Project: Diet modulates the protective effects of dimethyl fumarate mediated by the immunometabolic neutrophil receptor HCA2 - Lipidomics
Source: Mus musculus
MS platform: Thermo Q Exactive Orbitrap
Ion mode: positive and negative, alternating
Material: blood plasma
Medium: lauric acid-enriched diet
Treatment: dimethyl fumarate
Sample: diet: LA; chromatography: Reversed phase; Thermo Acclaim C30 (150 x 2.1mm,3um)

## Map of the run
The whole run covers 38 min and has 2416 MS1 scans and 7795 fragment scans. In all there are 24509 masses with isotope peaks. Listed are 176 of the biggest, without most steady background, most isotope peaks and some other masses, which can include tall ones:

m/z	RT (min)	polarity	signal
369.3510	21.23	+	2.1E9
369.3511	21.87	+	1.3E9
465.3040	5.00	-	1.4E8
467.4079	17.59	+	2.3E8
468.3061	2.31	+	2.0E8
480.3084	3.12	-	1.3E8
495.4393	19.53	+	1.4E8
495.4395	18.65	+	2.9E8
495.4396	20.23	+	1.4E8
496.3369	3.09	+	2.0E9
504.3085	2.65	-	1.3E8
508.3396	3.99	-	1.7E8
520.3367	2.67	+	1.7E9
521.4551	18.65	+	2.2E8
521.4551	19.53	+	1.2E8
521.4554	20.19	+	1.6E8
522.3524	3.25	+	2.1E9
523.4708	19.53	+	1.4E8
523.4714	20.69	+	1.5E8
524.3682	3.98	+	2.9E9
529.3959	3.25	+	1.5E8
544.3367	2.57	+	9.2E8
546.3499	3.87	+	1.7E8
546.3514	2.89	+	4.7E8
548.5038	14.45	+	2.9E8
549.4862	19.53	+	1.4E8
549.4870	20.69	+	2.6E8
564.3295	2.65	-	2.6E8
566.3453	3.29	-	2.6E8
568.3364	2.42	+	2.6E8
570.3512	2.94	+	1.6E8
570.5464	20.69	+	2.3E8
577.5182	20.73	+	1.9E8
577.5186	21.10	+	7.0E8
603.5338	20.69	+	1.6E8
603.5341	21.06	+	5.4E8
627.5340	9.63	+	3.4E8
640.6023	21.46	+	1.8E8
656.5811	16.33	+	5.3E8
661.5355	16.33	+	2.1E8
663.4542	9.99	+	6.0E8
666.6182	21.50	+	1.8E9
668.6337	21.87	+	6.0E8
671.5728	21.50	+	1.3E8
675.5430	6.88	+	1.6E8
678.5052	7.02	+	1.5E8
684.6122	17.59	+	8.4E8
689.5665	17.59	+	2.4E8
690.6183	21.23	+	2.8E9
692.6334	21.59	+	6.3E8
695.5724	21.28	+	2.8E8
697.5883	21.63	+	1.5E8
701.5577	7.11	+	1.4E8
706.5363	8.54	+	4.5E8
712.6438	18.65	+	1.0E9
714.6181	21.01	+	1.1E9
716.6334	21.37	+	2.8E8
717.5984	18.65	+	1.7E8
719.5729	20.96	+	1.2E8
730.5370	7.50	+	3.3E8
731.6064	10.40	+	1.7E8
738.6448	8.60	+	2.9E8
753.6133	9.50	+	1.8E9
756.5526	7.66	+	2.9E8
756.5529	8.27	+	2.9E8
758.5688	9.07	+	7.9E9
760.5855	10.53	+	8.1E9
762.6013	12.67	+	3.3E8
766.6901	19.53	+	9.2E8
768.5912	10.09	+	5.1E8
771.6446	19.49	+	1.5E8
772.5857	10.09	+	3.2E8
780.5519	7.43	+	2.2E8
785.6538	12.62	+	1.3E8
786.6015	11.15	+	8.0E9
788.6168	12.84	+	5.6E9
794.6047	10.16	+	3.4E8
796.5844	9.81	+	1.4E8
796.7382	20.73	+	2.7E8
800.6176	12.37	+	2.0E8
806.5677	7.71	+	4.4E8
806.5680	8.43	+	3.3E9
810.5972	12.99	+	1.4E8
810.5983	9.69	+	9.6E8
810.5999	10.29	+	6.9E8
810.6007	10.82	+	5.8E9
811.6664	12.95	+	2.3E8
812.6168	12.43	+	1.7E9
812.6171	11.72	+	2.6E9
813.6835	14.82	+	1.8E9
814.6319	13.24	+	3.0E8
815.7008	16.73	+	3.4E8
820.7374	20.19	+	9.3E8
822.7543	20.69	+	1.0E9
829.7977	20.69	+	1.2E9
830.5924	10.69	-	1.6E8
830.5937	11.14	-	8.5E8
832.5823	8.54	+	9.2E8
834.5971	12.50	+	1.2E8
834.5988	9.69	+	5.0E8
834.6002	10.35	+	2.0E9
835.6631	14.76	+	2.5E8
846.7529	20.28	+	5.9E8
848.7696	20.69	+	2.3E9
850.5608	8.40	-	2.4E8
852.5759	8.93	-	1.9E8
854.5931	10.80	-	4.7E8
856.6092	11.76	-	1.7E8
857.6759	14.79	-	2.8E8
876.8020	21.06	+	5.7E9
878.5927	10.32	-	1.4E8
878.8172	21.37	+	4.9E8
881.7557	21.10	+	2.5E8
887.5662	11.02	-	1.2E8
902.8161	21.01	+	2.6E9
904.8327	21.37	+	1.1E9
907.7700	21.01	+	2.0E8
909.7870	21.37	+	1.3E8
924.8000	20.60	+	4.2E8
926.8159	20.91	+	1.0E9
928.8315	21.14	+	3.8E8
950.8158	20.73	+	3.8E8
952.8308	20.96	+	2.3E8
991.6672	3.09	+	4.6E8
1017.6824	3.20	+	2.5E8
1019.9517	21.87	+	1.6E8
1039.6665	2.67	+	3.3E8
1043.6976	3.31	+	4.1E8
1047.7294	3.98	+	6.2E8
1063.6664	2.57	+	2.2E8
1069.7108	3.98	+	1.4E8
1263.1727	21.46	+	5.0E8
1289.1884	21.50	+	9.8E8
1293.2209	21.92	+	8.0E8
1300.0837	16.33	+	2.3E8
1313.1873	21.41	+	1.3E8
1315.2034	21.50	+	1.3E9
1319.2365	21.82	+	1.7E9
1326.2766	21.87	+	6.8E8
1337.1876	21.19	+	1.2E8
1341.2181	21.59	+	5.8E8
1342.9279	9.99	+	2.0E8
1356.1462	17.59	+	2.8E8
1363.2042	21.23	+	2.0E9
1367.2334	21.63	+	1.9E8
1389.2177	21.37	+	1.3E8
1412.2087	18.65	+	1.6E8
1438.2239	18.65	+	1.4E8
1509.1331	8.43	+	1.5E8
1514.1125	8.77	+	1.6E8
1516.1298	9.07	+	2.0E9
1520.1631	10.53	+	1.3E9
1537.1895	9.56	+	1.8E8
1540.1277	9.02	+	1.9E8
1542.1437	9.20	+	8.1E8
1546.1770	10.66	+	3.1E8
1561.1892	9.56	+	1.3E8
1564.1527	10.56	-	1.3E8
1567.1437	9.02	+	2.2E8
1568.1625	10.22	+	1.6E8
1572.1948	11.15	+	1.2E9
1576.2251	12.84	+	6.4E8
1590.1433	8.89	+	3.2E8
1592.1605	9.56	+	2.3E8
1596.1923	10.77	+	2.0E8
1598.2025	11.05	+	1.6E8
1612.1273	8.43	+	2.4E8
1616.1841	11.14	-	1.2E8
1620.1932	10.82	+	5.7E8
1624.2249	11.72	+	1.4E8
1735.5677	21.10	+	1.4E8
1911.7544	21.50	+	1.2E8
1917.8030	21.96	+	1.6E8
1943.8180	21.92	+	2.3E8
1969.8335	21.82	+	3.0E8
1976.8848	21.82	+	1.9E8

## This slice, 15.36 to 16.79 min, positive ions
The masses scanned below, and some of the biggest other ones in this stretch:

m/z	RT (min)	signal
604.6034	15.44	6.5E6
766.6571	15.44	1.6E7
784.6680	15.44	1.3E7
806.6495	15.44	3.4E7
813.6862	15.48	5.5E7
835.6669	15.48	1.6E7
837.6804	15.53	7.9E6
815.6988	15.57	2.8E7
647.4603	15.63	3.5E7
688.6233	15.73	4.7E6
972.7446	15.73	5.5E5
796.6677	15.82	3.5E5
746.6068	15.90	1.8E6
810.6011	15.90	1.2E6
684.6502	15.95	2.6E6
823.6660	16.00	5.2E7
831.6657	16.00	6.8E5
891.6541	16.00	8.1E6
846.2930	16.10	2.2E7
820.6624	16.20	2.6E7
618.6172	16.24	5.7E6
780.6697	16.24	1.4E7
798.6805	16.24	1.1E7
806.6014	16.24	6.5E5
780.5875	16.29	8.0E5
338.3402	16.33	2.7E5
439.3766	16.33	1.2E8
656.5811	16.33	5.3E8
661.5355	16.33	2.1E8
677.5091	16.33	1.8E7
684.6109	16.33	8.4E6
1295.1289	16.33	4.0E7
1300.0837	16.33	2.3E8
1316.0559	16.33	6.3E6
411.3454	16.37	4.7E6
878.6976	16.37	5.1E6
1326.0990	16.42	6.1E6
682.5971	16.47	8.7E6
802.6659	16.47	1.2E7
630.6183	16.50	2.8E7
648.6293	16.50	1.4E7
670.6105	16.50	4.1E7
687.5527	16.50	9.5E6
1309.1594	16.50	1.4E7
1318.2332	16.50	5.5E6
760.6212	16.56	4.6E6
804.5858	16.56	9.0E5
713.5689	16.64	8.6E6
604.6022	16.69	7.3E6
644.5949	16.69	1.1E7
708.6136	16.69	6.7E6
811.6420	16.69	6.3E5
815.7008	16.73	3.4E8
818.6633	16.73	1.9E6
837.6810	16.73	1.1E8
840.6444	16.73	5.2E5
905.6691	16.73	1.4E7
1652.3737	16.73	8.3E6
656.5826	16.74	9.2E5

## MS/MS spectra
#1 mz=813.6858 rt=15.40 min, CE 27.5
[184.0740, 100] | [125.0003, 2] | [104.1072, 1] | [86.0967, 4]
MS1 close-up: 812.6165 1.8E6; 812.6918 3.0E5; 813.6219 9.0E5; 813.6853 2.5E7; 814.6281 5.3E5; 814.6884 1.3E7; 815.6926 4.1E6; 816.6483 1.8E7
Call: Ion C47H94N2O6P+, likely [M+H]+ of C47H93N2O6P; structure open. Estimated probability 0.99. Likely class: Sphingolipids.
Annotated peaks:
m/z 184.0740 C5H15NO4P+

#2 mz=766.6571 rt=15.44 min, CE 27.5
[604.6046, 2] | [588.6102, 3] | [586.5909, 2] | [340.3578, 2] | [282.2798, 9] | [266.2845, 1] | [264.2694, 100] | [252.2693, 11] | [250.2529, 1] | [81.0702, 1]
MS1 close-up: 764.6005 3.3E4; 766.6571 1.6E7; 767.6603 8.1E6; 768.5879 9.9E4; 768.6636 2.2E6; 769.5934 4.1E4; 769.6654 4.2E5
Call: Ion C46H88NO7+, likely [M+H-H2O]+ of C46H89NO8; structure open. Estimated probability 0.99.
Annotated peaks:
m/z 252.2693 C17H34N+
m/z 264.2694 C18H34N+
m/z 282.2798 C18H36NO+

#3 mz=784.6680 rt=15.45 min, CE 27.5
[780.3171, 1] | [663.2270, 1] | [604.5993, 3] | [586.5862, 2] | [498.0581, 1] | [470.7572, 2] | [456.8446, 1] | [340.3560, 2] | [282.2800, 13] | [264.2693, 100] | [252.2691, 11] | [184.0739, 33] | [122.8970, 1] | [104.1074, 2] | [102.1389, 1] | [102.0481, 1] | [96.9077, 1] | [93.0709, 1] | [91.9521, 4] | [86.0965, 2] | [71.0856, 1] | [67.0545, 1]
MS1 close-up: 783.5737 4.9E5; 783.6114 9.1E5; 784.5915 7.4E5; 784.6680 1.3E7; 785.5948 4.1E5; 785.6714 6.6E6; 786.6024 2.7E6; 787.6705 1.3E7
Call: hexosylceramide; HexCer 18:1;O2/22:0; C46H89NO8; [M+H]+.
Annotated peaks:
m/z 252.2691 C17H34N+
m/z 264.2693 C18H34N+
m/z 282.2800 C18H36NO+

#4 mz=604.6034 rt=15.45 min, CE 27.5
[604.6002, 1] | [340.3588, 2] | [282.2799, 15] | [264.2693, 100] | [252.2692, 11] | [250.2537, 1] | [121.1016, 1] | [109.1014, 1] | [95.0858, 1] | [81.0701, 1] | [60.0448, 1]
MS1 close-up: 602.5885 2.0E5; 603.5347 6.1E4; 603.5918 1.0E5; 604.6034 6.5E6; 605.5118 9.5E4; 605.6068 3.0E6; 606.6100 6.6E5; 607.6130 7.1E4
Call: Fragments are those of a ceramide. Mass fits Cer 18:1;O2/22:0, C40H79NO3, as [M+H-H2O]+.
Annotated peaks:
m/z 252.2692 C17H34N+
m/z 264.2693 C18H34N+
m/z 282.2799 C18H36NO+
m/z 604.6002 C40H78NO2+ precursor

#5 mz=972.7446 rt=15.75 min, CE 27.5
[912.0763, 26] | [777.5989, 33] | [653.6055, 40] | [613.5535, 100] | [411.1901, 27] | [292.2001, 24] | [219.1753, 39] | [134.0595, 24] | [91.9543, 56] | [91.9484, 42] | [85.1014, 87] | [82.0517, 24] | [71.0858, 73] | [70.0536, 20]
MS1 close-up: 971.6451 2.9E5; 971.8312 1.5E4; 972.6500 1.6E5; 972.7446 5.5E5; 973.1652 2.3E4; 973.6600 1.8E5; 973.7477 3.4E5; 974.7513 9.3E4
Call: By mass alone: 85.1014 C6H13+, 71.0858 C5H11+.

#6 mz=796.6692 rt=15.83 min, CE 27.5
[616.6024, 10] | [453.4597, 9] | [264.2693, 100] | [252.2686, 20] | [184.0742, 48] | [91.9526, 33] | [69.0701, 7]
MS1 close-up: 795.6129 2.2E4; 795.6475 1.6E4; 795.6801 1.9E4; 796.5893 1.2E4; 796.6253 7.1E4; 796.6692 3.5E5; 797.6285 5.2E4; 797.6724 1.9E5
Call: Fragments are those of a hexosylceramide. Mass fits HexCer 18:1;O2/23:1, C47H89NO8, as [M+H]+. Double-bond positions are not determined.
Annotated peaks:
m/z 69.0701 C5H9+
m/z 252.2686 C17H34N+
m/z 264.2693 C18H34N+
m/z 616.6024 C41H78NO2+

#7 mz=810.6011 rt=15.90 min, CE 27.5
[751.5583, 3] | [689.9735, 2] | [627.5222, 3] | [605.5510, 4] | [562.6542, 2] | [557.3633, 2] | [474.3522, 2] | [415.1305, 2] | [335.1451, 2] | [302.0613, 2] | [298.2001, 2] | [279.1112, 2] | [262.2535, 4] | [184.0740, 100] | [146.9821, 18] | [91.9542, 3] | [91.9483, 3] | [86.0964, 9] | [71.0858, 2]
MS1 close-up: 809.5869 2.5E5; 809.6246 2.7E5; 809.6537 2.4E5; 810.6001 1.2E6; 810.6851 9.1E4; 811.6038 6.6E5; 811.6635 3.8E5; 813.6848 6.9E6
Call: Lipid PC 38:4 (C46H84NO8P, [M+H]+); chains and positions are not fixed. Estimated probability 0.95.
Annotated peaks:
m/z 86.0964 C5H12N+
m/z 184.0740 C5H15NO4P+

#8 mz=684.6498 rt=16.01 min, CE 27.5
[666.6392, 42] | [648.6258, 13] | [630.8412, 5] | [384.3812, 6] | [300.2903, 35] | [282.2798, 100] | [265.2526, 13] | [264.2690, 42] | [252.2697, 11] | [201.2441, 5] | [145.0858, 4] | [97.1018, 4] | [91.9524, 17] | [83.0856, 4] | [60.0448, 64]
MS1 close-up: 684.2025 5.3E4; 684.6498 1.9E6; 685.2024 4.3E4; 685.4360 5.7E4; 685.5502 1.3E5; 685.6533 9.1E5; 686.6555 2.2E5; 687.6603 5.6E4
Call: Composition C42H86NO5+; not identified further. Estimated probability 1.00. Likely class: Sphingolipids.
Annotated peaks:
m/z 60.0448 C2H6NO+
m/z 97.1018 C7H13+
m/z 252.2697 C17H34N+
m/z 264.2690 C18H34N+
m/z 265.2526 C18H33O+
m/z 282.2798 C18H36NO+
m/z 300.2903 C18H38NO2+
m/z 648.6258 C42H82NO3+ loss of 2 H2O
m/z 666.6392 C42H84NO4+ loss of H2O

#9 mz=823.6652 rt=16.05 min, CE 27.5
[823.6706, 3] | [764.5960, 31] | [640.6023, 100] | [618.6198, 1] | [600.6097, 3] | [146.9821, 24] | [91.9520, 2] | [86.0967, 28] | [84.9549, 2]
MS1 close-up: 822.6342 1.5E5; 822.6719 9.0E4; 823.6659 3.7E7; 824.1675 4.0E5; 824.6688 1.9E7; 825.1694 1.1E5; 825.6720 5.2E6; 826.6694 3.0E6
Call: Ion C46H93N2NaO6P+, likely [M+Na]+ of C46H93N2O6P; structure open. Estimated probability 0.91. Likely class: Sphingolipids.
Annotated peaks:
m/z 86.0967 C5H12N+
m/z 146.9821 C2H5NaO4P+
m/z 764.5960 C43H84NNaO6P+ loss of C3H9N
m/z 823.6706 C46H93N2NaO6P+ precursor

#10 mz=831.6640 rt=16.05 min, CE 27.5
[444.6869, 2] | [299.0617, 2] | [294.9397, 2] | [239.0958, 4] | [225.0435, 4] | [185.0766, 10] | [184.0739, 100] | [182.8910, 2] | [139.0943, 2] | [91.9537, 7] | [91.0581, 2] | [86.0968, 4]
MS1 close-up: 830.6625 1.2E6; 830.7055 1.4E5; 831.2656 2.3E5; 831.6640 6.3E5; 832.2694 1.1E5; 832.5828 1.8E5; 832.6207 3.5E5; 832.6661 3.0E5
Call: Probably PC 39:1, C47H92NO8P, as [M+H]+. What was isolated is the M+1 isotope of that ion. Estimated probability 0.80.

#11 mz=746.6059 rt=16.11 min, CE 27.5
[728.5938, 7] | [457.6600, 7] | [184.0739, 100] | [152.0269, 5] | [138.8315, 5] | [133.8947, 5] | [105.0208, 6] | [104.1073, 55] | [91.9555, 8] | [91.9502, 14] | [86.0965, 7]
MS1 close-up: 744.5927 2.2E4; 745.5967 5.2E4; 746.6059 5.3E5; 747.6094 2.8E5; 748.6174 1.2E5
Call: [M+H]+ of PC O-34:1, C42H84NO7P (rule-based lipid annotation).
Annotated peaks:
m/z 86.0965 C5H12N+
m/z 104.1073 C5H14NO+
m/z 184.0739 C5H15NO4P+
m/z 728.5938 C42H83NO6P+ loss of H2O

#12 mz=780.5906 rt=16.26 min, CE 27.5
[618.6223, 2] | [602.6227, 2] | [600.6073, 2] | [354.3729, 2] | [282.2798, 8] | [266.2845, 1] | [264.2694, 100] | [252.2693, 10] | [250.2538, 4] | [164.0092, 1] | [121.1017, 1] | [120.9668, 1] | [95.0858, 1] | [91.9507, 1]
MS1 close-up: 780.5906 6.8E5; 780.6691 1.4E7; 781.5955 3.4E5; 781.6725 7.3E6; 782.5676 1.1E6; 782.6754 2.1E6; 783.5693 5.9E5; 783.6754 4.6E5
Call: Tentative composition C43H84NNaO7P+. The spectrum may be mixed.
Annotated peaks:
m/z 252.2693 C17H34N+
m/z 264.2694 C18H34N+
m/z 282.2798 C18H36NO+

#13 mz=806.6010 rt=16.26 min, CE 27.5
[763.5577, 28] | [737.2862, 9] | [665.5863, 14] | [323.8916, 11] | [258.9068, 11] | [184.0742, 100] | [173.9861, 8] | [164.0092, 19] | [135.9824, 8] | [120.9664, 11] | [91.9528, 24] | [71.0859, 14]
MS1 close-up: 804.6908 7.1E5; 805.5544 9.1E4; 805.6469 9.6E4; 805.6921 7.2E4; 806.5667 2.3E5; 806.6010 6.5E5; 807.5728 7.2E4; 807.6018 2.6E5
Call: Level 4: C47H85NO7P+.
Annotated peaks:
m/z 71.0859 C5H11+
m/z 184.0742 C5H15NO4P+

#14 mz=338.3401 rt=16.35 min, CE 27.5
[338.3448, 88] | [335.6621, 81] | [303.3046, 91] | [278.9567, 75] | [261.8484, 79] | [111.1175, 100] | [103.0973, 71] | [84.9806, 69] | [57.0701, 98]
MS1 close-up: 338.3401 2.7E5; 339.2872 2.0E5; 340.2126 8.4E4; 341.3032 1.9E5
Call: Tentative composition C22H44NO+.

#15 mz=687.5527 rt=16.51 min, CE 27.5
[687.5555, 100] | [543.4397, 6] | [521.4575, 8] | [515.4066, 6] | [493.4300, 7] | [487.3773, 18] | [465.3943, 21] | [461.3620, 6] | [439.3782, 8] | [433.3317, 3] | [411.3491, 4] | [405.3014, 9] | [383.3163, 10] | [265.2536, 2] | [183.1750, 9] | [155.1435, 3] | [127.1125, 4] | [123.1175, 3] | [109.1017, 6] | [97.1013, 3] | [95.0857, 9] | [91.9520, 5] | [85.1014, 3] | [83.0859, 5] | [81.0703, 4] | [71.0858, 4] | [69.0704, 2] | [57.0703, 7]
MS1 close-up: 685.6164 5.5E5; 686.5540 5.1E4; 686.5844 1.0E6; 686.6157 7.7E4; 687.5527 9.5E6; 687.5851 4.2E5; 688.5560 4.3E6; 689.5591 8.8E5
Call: Ion C41H76NaO6+, likely [M+Na]+ of C41H76O6; structure open. Estimated probability 0.96. Likely class: Glycerolipids.
Annotated peaks:
m/z 57.0703 C4H9+
m/z 69.0704 C5H9+
m/z 71.0858 C5H11+
m/z 81.0703 C6H9+
m/z 83.0859 C6H11+
m/z 85.1014 C6H13+
m/z 95.0857 C7H11+
m/z 97.1013 C7H13+
m/z 109.1017 C8H13+
m/z 123.1175 C9H15+
m/z 127.1125 C8H15O+
m/z 155.1435 C10H19O+
m/z 183.1750 C12H23O+
m/z 265.2536 C18H33O+
m/z 487.3773 C29H52NaO4+
m/z 493.4300 C31H57O4+
m/z 515.4066 C31H56NaO4+
m/z 543.4397 C33H60NaO4+
m/z 687.5555 C41H76NaO6+ precursor

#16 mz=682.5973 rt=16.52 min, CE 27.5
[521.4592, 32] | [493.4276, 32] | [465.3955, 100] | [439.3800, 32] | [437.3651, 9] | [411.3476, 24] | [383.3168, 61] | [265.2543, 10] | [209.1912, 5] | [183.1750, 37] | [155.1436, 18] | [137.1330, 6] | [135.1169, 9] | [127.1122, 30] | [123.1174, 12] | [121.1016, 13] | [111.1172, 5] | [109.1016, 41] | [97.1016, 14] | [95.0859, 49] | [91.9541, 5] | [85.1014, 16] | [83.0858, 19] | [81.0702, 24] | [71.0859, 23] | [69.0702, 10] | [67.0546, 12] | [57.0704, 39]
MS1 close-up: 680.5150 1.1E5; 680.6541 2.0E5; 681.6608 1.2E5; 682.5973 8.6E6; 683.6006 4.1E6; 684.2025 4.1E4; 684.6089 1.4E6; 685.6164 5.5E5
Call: Comes out with scan 15, and together they fit one molecule, C41H76O6, as [M+Na]+ there and [M+NH4]+ here. triacylglycerol; TG 38:1; C41H76O6; [M+NH4]+. Only the total of carbons and double bonds is known.
Annotated peaks:
m/z 57.0704 C4H9+
m/z 67.0546 C5H7+
m/z 69.0702 C5H9+
m/z 71.0859 C5H11+
m/z 81.0702 C6H9+
m/z 83.0858 C6H11+
m/z 85.1014 C6H13+
m/z 95.0859 C7H11+
m/z 97.1016 C7H13+
m/z 109.1016 C8H13+
m/z 111.1172 C8H15+
m/z 121.1016 C9H13+
m/z 123.1174 C9H15+
m/z 127.1122 C8H15O+
m/z 135.1169 C10H15+
m/z 137.1330 C10H17+
m/z 155.1436 C10H19O+
m/z 183.1750 C12H23O+
m/z 209.1912 C14H25O+
m/z 265.2543 C18H33O+
m/z 383.3168 C23H43O4+
m/z 411.3476 C25H47O4+
m/z 437.3651 C27H49O4+
m/z 439.3800 C27H51O4+
m/z 465.3955 C29H53O4+
m/z 493.4276 C31H57O4+
m/z 521.4592 C33H61O4+

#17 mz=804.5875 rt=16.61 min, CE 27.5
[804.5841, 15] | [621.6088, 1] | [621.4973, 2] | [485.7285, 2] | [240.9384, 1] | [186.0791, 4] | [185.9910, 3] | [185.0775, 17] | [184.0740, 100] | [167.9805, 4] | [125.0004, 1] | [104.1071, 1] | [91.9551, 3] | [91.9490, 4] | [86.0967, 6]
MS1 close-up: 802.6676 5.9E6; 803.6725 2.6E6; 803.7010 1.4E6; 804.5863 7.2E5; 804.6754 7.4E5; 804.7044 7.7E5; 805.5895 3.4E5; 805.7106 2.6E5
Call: Ion C47H83NO7P+, likely [M+H]+ of C47H82NO7P; structure open. Estimated probability 0.90. Likely class: Glycerophospholipids. A better scan would help confirm this. The spectrum may be mixed.
Annotated peaks:
m/z 86.0967 C5H12N+
m/z 184.0740 C5H15NO4P+
m/z 804.5841 C47H83NO7P+ precursor

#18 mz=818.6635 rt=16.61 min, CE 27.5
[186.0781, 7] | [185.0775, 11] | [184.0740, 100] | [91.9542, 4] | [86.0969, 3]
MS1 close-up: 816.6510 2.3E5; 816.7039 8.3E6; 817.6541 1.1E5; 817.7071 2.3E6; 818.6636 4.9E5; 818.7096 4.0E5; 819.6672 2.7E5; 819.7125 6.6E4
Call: Fragments are those of a phosphatidylcholine. Mass fits PC 38:0, C46H92NO8P, as [M+H]+. Sum composition; the individual chains are not resolved.
Annotated peaks:
m/z 184.0740 C5H15NO4P+

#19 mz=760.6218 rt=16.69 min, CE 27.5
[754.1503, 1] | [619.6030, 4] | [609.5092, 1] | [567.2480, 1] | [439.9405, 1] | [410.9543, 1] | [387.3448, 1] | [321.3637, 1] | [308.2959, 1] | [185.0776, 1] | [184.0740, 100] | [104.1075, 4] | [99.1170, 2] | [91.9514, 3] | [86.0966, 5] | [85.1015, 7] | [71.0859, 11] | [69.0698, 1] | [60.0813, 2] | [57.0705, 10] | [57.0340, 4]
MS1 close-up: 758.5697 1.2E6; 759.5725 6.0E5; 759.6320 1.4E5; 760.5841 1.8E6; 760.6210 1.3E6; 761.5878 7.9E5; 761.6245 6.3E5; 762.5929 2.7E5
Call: Lipid PE O-38:1 (C43H86NO7P, [M+H]+); chains and positions are not fixed. Estimated probability 0.95.
Annotated peaks:
m/z 57.0340 C3H5O+
m/z 57.0705 C4H9+
m/z 71.0859 C5H11+
m/z 85.1015 C6H13+
m/z 86.0966 C5H12N+
m/z 184.0740 C5H15NO4P+

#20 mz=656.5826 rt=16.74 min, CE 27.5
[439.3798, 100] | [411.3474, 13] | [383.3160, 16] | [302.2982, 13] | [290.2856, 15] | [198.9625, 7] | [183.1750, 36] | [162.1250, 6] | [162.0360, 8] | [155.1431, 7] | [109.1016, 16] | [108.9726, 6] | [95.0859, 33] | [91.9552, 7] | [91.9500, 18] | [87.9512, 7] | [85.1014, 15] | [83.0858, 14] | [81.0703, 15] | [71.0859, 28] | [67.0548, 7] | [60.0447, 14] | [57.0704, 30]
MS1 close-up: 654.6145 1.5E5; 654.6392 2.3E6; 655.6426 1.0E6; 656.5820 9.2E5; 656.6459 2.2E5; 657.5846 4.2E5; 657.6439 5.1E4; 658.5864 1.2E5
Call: Composition C39H78NO6+; not identified further. Estimated probability 0.98. Likely class: Glycerolipids.
Annotated peaks:
m/z 57.0704 C4H9+
m/z 67.0548 C5H7+
m/z 71.0859 C5H11+
m/z 81.0703 C6H9+
m/z 83.0858 C6H11+
m/z 85.1014 C6H13+
m/z 95.0859 C7H11+
m/z 109.1016 C8H13+
m/z 155.1431 C10H19O+
m/z 183.1750 C12H23O+
m/z 290.2856 C20H36N+
m/z 383.3160 C23H43O4+
m/z 411.3474 C25H47O4+
m/z 439.3798 C27H51O4+

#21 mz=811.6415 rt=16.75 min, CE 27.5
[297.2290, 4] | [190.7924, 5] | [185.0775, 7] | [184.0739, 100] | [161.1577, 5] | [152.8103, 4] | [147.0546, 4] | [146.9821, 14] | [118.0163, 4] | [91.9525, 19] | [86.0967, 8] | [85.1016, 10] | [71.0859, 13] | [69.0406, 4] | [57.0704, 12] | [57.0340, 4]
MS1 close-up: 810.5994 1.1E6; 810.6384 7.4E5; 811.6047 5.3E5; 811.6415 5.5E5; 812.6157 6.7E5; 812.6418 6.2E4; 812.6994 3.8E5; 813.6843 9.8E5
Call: Tentative composition C47H89NO7P+. What was isolated is the M+1 isotope of that ion. Estimated probability 0.71.

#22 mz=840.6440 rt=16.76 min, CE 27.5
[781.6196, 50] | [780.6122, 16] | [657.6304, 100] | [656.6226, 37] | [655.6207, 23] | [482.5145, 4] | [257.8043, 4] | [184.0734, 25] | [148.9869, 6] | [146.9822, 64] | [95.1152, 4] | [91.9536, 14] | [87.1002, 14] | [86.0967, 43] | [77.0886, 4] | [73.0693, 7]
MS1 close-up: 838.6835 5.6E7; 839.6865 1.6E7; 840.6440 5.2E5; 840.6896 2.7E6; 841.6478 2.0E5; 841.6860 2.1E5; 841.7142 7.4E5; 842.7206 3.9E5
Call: Elutes with scan 18, and the two masses fit one molecule, C46H92NO8P, as [M+H]+ there and [M+Na]+ here. Lipid PC 38:0 (C46H92NO8P, [M+Na]+); chains and positions are not fixed. This ion alone may not settle the call. Estimated probability 0.92.
Annotated peaks:
m/z 86.0967 C5H12N+
m/z 146.9822 C2H5NaO4P+
m/z 657.6304 C41H86O3P+
m/z 781.6196 C46H86O7P+

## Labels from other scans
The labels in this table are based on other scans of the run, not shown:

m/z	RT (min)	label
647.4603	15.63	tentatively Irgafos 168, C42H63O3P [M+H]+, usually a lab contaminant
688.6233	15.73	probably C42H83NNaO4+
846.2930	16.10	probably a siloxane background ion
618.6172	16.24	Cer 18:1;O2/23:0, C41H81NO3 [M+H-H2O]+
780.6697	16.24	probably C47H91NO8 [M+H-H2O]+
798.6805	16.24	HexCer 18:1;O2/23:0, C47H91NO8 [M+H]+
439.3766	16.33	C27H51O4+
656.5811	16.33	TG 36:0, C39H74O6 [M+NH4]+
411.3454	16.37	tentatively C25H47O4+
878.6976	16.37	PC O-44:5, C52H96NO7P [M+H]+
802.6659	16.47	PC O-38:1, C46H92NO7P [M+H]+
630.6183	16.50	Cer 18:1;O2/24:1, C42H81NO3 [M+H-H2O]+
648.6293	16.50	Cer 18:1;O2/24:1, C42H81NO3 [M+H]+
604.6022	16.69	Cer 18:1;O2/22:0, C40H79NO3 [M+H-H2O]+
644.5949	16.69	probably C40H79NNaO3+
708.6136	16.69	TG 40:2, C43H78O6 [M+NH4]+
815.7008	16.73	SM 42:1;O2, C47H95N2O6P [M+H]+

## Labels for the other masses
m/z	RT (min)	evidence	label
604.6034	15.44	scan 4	Cer 18:1;O2/22:0, C40H79NO3 [M+H-H2O]+
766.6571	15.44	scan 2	probably C46H89NO8 [M+H-H2O]+
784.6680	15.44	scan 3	HexCer 18:1;O2/22:0, C46H89NO8 [M+H]+
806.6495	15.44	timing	probably [M+Na]+ of the molecule that gives 784.6680 (HexCer 18:1;O2/22:0)
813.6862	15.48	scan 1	probably C47H93N2O6P [M+H]+
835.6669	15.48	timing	probably [M+Na]+ of the molecule that gives 813.6862 (C47H93N2O6P)
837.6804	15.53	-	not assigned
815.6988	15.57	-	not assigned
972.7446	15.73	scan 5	not assigned
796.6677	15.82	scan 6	HexCer 18:1;O2/23:1, C47H89NO8 [M+H]+
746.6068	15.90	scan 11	PC O-34:1, C42H84NO7P [M+H]+
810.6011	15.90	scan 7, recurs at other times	PC 38:4, C46H84NO8P [M+H]+ (perhaps background, or a peak's tail)
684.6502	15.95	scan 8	C42H86NO5+
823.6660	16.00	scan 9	probably C46H93N2O6P [M+Na]+
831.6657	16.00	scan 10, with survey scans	probably an isotope peak of 830.6633
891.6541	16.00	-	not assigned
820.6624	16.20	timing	probably [M+Na]+ of the molecule that gives 798.6805 (HexCer 18:1;O2/23:0)
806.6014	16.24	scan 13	C47H85NO7P+
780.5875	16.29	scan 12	tentatively C43H84NNaO7P+ (the spectrum may be mixed)
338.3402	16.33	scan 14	tentatively C22H44NO+
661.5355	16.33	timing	probably [M+Na]+ of the molecule that gives 656.5811 (TG 36:0)
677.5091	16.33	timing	probably [M+K]+ of the molecule that gives 656.5811 (TG 36:0)
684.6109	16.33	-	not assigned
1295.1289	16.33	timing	probably [2M+NH4]+ of the molecule that gives 656.5811 (TG 36:0)
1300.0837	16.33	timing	probably [2M+Na]+ of the molecule that gives 656.5811 (TG 36:0)
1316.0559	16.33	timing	probably [2M+K]+ of the molecule that gives 656.5811 (TG 36:0)
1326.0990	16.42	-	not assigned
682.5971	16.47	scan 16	TG 38:1, C41H76O6 [M+NH4]+
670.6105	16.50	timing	probably [M+Na]+ of the molecule that gives 648.6293 (Cer 18:1;O2/24:1)
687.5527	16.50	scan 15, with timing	probably [M+Na]+ of the molecule that gives 682.5971 (TG 38:1)
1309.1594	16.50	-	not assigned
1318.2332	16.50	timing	probably [2M+Na]+ of the molecule that gives 648.6293 (Cer 18:1;O2/24:1)
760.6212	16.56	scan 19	PE O-38:1, C43H86NO7P [M+H]+
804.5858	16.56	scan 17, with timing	probably C47H82NO7P [M+H]+ (the spectrum may be mixed), though it may just be [M+2Na-H]+ of the molecule that gives 760.6212 (PE O-38:1)
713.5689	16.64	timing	probably [M+Na]+ of the molecule that gives 708.6136 (TG 40:2)
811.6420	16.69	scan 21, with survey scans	probably an isotope peak of 810.6387
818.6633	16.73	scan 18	PC 38:0, C46H92NO8P [M+H]+
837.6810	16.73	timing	probably [M+Na]+ of the molecule that gives 815.7008 (SM 42:1;O2)
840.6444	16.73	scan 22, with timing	probably [M+Na]+ of the molecule that gives 818.6633 (PC 38:0)
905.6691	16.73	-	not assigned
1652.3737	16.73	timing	probably [2M+Na]+ of the molecule that gives 815.7008 (SM 42:1;O2)
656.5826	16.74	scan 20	C39H78NO6+

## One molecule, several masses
- At 15.44 min, 2 masses probably come from one molecule, HexCer 18:1;O2/22:0 (C46H89NO8): 784.6680 [M+H]+ and 806.6495 [M+Na]+.
- At 15.48 min, 2 masses probably come from one molecule, C47H93N2O6P: 813.6862 [M+H]+ and 835.6669 [M+Na]+.
- At 16.24 min, 2 masses probably come from one molecule, HexCer 18:1;O2/23:0 (C47H91NO8): 798.6805 [M+H]+ and 820.6624 [M+Na]+.
- At 16.33 min, 6 masses probably come from one molecule, TG 36:0 (C39H74O6): 656.5811 [M+NH4]+, 661.5355 [M+Na]+, 677.5091 [M+K]+, 1300.0837 [2M+Na]+, 1295.1289 [2M+NH4]+ and 1316.0559 [2M+K]+.
- At 16.47 min, 2 masses probably come from one molecule, TG 38:1 (C41H76O6): 682.5971 [M+NH4]+ and 687.5527 [M+Na]+.
- At 16.50 min, 3 masses probably come from one molecule, Cer 18:1;O2/24:1 (C42H81NO3): 648.6293 [M+H]+, 670.6105 [M+Na]+ and 1318.2332 [2M+Na]+.
- At 16.69 min, 2 masses probably come from one molecule, TG 40:2 (C43H78O6): 708.6136 [M+NH4]+ and 713.5689 [M+Na]+.
- At 16.73 min, 2 masses probably come from one molecule, PC 38:0 (C46H92NO8P): 818.6633 [M+H]+ and 840.6444 [M+Na]+.
- At 16.73 min, 3 masses probably come from one molecule, SM 42:1;O2 (C47H95N2O6P): 815.7008 [M+H]+, 837.6810 [M+Na]+ and 1652.3737 [2M+Na]+.